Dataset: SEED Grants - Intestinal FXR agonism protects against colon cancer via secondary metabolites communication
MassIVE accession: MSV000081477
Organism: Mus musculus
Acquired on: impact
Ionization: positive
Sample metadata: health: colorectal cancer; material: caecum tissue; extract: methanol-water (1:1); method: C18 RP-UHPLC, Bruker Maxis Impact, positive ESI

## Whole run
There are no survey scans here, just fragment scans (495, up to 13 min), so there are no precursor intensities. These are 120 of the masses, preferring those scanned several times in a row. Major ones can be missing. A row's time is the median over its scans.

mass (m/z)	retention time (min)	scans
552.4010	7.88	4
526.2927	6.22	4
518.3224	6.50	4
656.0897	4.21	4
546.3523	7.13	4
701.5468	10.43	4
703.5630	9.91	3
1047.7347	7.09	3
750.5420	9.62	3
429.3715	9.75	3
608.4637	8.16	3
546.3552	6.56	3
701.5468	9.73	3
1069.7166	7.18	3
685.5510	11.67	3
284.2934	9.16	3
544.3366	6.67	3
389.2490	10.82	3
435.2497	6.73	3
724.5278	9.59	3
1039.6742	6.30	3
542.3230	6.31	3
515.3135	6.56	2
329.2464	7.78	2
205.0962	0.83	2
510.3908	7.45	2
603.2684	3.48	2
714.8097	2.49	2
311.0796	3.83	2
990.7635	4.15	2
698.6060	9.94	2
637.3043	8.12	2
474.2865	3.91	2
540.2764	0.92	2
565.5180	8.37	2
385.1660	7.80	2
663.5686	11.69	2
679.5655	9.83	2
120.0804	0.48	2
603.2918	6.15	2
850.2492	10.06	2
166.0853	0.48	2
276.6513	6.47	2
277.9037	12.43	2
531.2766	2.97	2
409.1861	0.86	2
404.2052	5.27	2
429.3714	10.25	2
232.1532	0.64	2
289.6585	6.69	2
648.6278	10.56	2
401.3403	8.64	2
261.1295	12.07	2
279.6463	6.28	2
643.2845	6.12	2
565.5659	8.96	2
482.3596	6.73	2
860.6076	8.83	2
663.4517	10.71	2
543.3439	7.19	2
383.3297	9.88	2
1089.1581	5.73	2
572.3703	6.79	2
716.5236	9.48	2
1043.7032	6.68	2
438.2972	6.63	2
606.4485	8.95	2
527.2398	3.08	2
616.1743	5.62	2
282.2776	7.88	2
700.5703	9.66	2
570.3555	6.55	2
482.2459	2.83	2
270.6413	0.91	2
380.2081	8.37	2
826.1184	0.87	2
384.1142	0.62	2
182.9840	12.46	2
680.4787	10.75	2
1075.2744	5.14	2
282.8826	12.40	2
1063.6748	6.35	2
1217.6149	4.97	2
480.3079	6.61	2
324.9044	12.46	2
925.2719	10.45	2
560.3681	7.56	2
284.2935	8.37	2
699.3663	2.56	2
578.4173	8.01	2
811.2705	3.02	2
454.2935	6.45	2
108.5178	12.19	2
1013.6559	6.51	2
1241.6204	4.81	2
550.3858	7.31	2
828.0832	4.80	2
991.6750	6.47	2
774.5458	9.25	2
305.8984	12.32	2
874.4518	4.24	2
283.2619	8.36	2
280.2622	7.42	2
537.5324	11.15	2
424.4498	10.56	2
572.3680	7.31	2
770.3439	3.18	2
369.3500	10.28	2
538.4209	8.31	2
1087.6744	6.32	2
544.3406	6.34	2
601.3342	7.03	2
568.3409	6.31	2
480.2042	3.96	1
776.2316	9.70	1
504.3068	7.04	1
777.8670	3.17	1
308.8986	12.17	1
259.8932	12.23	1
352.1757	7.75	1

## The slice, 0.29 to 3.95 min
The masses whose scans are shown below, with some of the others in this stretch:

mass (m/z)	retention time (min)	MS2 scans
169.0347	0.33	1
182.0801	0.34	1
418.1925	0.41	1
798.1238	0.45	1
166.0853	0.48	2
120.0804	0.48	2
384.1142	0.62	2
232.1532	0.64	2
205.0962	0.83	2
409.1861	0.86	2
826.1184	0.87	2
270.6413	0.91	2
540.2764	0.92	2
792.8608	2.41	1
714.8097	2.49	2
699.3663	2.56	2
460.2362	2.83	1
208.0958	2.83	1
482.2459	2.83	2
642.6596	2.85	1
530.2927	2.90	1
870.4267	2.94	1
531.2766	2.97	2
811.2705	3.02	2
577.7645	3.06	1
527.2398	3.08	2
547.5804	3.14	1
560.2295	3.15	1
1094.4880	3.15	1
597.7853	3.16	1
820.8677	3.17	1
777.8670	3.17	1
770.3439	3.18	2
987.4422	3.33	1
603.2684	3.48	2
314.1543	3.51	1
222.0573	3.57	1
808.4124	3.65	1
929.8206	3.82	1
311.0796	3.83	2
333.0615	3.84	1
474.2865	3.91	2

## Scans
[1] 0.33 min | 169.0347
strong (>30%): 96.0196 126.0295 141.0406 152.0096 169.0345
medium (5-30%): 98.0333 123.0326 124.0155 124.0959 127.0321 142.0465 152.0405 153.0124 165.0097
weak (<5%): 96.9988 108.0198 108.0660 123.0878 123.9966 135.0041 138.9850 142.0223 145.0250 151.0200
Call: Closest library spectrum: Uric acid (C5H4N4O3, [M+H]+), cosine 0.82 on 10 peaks; too weak to name it. Candidate ion formulas, none certain: C5H5N4O3+ 0.99. If right, neutral C5H4N4O3, [M+H]+. Under C5H5N4O3+: fragments: 141.0406 C4H5N4O2+, 126.0295 C4H4N3O2+, 96.0196 C3H2N3O+. Precursor loses CO to 141.0406, HNCO to 126.0295.

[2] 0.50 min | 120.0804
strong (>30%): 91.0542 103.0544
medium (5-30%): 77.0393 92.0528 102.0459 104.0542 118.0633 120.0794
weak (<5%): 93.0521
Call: Composition C8H10N+; not identified further. Confidence 1.00.
Annotated peaks: 77.0393 C6H5+ loss of C2H5N; 91.0542 C7H7+ loss of CH3N; 102.0459 C8H6+•; 103.0544 C8H7+ loss of NH3; 120.0794 precursor

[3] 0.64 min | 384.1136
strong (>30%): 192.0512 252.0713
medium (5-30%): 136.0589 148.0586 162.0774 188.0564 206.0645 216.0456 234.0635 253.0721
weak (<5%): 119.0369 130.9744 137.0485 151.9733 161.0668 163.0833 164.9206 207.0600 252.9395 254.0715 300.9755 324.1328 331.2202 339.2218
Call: S-N6-succinyladenosine, C14H17N5O8, [M+H]+, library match (level 2). SMILES O=C(O)CC(Nc1ncnc2c1ncn2C1OC(CO)C(O)C1O)C(=O)O.
Annotated peaks: 162.0774 C7H8N5+; 188.0564 C8H6N5O+; 192.0512 C7H6N5O2+; 206.0645 C7H12NO6+; 216.0456 C3H10N3O8+; 234.0635 C11H10N2O4+•

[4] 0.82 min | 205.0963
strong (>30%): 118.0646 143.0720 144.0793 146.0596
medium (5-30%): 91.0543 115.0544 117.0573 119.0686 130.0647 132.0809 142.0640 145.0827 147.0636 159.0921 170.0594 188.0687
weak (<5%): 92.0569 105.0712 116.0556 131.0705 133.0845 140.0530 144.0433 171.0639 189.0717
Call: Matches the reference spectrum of Tryptophan. Formula C11H12N2O2, ion [M+H]+, structure NC(Cc1c[nH]c2ccccc12)C(=O)O.
Annotated peaks: 91.0543 C7H7+; 115.0544 C9H7+ loss of C2H6N2O2; 117.0573 C8H7N+•; 118.0646 C8H8N+ (*c1c[nH]c2ccccc12); 130.0647 C9H8N+ indolylmethyl (quinolinium); 132.0809 C9H10N+ (*Cc1c[nH]c2ccccc12); 142.0640 C10H8N+ loss of CH5NO2; 143.0720 C10H9N+•; 146.0596 C9H8NO+ loss of C2H5NO; 159.0921 C10H11N2+ tryptophan immonium; 170.0594 C11H8NO+ loss of H2O + NH3

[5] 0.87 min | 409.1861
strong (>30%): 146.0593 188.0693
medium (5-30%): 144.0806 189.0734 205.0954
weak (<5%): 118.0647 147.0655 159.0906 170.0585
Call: Composition C22H25N4O4+; not identified further. Confidence 0.99.
Annotated peaks: 144.0806 C10H10N+; 146.0593 C9H8NO+; 159.0906 C10H11N2+; 188.0693 C11H10NO2+

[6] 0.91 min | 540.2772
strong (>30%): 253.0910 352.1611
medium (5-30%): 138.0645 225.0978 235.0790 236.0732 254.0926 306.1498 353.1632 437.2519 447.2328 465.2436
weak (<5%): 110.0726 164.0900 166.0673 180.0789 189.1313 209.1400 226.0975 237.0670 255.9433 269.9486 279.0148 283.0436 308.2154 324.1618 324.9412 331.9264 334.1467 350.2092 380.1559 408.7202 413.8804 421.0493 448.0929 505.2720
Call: Best ion formula, uncertain: C23H38N7O8+. Confidence 0.54.
Annotated peaks: 225.0978 C9H13N4O3+; 352.1611 C15H22N5O5+; 437.2519 C20H33N6O5+; 447.2328 C21H31N6O5+ loss of C2H7NO3; 465.2436 C21H33N6O6+ loss of C2H5NO2

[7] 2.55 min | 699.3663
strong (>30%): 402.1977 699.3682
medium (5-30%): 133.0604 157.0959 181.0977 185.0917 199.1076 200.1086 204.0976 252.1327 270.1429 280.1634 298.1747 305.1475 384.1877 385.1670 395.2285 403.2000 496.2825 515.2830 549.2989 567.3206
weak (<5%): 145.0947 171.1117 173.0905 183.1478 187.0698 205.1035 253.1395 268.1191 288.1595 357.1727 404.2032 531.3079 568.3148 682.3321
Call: Ion C30H51N8O11+, likely [M+H]+ of C30H50N8O11; structure open. Confidence 0.93.
Annotated peaks: 133.0604 C4H9N2O3+; 157.0959 C7H13N2O2+; 171.1117 C8H15N2O2+; 181.0977 C9H13N2O2+; 185.0917 C8H13N2O3+; 199.1076 C9H15N2O3+; 252.1327 C12H18N3O3+; 298.1747 C14H24N3O4+; 385.1670 C11H25N6O9+; 699.3682 precursor

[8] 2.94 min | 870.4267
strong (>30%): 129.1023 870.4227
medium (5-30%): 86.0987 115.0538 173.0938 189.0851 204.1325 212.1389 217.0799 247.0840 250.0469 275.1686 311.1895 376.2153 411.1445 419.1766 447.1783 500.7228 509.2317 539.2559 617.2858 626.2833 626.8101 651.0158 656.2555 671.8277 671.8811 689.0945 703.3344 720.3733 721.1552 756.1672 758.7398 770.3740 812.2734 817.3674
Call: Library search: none. No confident formula. Low-mass fragments fit 129.1023 C6H13N2O+, 115.0538 C9H7+.

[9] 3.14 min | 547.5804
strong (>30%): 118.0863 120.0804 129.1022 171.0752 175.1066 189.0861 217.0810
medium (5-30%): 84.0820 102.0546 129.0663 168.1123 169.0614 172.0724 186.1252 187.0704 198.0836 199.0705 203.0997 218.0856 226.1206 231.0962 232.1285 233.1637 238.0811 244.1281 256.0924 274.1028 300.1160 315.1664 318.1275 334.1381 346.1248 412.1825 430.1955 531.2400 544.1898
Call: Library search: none. No confident formula. Low-mass fragments fit 168.1123 C8H14N3O+, 129.1022 C6H13N2O+, 120.0804 C8H10N+, 118.0863 C5H12NO2+, 102.0546 C4H8NO2+. Commonly read as 120.0804 (phenylalanine immonium), though other structures fit.

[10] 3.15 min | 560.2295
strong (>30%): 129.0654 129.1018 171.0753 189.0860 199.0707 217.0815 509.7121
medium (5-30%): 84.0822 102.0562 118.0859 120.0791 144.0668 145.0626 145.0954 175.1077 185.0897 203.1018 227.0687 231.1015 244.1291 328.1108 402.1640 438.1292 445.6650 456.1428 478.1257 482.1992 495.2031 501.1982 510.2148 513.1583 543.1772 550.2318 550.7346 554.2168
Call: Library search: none. No confident formula. Low-mass fragments fit 171.0753 C7H11N2O3+, 129.0654 C5H9N2O2+, 118.0859 C5H12NO2+.

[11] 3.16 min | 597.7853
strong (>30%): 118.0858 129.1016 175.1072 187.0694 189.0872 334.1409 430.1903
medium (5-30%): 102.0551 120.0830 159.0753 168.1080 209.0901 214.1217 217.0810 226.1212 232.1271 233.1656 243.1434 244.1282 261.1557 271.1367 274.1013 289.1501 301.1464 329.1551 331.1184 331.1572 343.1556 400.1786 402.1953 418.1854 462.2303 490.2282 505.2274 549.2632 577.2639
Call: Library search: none. No confident formula. Low-mass fragments fit 159.0753 C6H11N2O3+, 118.0858 C5H12NO2+, 102.0551 C4H8NO2+.

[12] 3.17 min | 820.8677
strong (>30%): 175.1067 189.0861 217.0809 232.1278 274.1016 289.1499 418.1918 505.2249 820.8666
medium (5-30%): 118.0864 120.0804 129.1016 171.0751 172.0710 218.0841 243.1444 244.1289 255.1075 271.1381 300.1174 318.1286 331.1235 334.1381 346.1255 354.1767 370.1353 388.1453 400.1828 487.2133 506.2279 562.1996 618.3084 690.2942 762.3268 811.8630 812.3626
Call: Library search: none. No confident formula. Low-mass fragments fit 120.0804 C8H10N+, 118.0864 C5H12NO2+. Commonly read as 120.0804 (phenylalanine immonium), though other structures fit.

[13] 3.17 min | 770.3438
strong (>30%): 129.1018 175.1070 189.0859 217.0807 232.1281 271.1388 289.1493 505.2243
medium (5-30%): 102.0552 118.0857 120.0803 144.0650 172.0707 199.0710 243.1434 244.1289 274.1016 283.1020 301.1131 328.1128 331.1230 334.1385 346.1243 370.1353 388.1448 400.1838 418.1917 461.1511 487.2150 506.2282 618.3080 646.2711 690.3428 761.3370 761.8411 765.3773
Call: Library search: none. No confident formula. Low-mass fragments fit 172.0707 C6H10N3O3+, 144.0650 C6H10NO3+, 120.0803 C8H10N+, 118.0857 C5H12NO2+, 102.0552 C4H8NO2+. Commonly read as 120.0803 (phenylalanine immonium), though other structures fit.

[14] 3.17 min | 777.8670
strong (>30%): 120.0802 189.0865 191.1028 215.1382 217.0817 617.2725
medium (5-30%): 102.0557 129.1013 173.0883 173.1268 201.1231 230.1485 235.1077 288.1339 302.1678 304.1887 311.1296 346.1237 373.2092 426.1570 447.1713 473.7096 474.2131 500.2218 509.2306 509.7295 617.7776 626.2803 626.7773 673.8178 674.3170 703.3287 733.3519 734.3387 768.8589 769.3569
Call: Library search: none. No confident formula. Low-mass fragments fit 120.0802 C8H10N+, 102.0557 C4H8NO2+. Commonly read as 120.0802 (phenylalanine immonium), though other structures fit.

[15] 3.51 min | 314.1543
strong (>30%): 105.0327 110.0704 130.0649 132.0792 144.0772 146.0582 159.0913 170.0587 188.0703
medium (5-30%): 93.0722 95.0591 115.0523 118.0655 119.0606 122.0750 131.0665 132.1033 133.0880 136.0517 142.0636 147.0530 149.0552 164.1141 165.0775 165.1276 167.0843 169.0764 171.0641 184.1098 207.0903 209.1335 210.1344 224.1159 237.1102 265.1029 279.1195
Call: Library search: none. No confident formula. Low-mass fragments fit 165.1276 C11H17O+, 130.0649 C9H8N+, 118.0655 C8H8N+, 110.0704 C5H8N3+. Commonly read as 130.0649 (indole methylene), 110.0704 (histidine immonium), though other structures fit.

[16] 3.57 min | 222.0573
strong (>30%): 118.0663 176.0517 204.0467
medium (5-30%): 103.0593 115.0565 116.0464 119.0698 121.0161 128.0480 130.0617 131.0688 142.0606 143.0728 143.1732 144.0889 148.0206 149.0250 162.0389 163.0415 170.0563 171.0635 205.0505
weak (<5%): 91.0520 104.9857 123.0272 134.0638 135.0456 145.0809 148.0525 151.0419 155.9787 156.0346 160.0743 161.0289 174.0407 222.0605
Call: Best ion formula, uncertain: C11H12NO2S+. This spectrum alone may not be enough to confirm it. Confidence 0.83.
Annotated peaks: 143.0728 C10H9N+•; 148.0206 C8H6NS+ loss of C3H6O2; 176.0517 C10H10NS+ loss of CH2O2; 204.0467 C11H10NOS+ loss of H2O

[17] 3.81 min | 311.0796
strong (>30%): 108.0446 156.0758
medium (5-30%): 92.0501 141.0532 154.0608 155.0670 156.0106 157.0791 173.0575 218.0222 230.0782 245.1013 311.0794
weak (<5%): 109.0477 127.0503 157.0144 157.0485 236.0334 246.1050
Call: [M+H]+ of C12H14N4O4S, probably Sulfadimethoxine, COc1cc(NS(=O)(=O)c2ccc(N)cc2)nc(OC)n1. Confidence 0.79.
Annotated peaks: 92.0501 C6H6N+ (*c1ccc(N)cc1); 108.0446 C6H6NO+; 127.0503 C5H7N2O2+; 154.0608 C6H8N3O2+ (*Nc1cc(OC)nc(OC)n1); 156.0106 C6H6NO2S+ (*S(=O)(=O)c1ccc(N)cc1); 156.0758 C6H10N3O2+ (*Nc1cc(OC)nc(OC)n1); 173.0575 C9H7N3O+•; 218.0222 C6H8N3O4S+ (*S(=O)(=O)Nc1cc(OC)nc(OC)n1); 245.1013 C12H13N4O2+ loss of H2O2S; 311.0794 precursor
Possible structures for C12H14N4O4S [M+H]+ (probability): 79% Sulfadimethoxine, COc1cc(NS(=O)(=O)c2ccc(N)cc2)nc(OC)n1; 9% sulphamoprine, COc1cc(OC)nc(NS(=O)(=O)c2ccc(N)cc2)n1; 5% Sulfadoxine, COc1ncnc(NS(=O)(=O)c2ccc(N)cc2)c1OC; 7% not listed

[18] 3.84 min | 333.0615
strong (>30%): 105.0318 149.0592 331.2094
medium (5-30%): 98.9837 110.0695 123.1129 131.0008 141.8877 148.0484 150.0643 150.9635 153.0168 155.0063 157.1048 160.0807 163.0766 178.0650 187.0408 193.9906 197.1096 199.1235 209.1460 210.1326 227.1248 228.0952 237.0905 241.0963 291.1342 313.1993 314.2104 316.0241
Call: Elutes with scan 17, and together they fit one molecule, C12H14N4O4S, as [M+H]+ there and [M+Na]+ here. [M+Na]+ of C12H14N4O4S, probably Sulfadimethoxine, COc1cc(NS(=O)(=O)c2ccc(N)cc2)nc(OC)n1. Another ion of the same compound would help confirm this. Confidence 0.74.
Annotated peaks: 110.0695 C3H9N3Na+; 148.0484 C5H7N3NaO+; 149.0592 C9H9O2+; 155.0063 C3H4N2NaO4+

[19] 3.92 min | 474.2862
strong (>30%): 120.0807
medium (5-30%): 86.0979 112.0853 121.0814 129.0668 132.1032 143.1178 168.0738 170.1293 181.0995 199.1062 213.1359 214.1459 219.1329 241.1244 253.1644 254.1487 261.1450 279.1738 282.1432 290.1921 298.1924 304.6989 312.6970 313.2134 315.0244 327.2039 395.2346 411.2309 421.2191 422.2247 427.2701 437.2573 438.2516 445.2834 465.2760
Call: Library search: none. No confident formula. Low-mass fragments fit 143.1178 C7H15N2O+, 120.0807 C8H10N+. Commonly read as 120.0807 (phenylalanine immonium), though other structures fit.

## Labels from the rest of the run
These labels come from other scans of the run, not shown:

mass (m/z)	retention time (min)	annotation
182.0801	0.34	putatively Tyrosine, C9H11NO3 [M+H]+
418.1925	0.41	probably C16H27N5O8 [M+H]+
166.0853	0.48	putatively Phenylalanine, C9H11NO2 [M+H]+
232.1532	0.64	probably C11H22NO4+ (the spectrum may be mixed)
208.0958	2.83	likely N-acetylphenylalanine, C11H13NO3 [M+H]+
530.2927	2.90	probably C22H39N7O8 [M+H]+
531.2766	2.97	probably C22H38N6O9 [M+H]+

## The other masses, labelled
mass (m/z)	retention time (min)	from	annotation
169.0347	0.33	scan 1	no label
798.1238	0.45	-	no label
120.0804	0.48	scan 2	C8H10N+
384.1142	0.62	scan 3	putatively S-N6-succinyladenosine, C14H17N5O8 [M+H]+
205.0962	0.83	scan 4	putatively Tryptophan, C11H12N2O2 [M+H]+
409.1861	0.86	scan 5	C22H25N4O4+
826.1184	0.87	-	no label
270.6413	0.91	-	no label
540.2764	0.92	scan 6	tentatively C23H38N7O8+
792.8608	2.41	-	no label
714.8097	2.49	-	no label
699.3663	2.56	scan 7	probably C30H50N8O11 [M+H]+
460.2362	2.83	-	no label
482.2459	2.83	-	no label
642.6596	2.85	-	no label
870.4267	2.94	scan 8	no label
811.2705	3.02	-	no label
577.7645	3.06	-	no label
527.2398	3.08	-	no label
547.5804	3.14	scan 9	no label
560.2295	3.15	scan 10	no label
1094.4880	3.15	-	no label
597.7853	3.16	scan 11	no label
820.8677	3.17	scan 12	no label
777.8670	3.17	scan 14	no label
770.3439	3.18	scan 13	no label
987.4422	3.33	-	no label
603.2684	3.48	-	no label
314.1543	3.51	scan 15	no label
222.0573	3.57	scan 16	tentatively C11H12NO2S+
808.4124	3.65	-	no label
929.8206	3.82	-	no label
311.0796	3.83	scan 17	likely Sulfadimethoxine, C12H14N4O4S [M+H]+, often an added standard
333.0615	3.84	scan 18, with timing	probably [M+Na]+ of the molecule that gives 311.0796 (likely Sulfadimethoxine), often an added standard
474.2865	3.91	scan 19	no label

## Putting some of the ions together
- At 3.83 min, 2 masses probably come from one molecule, likely Sulfadimethoxine (C12H14N4O4S), often an added standard: 311.0796 [M+H]+ and 333.0615 [M+Na]+.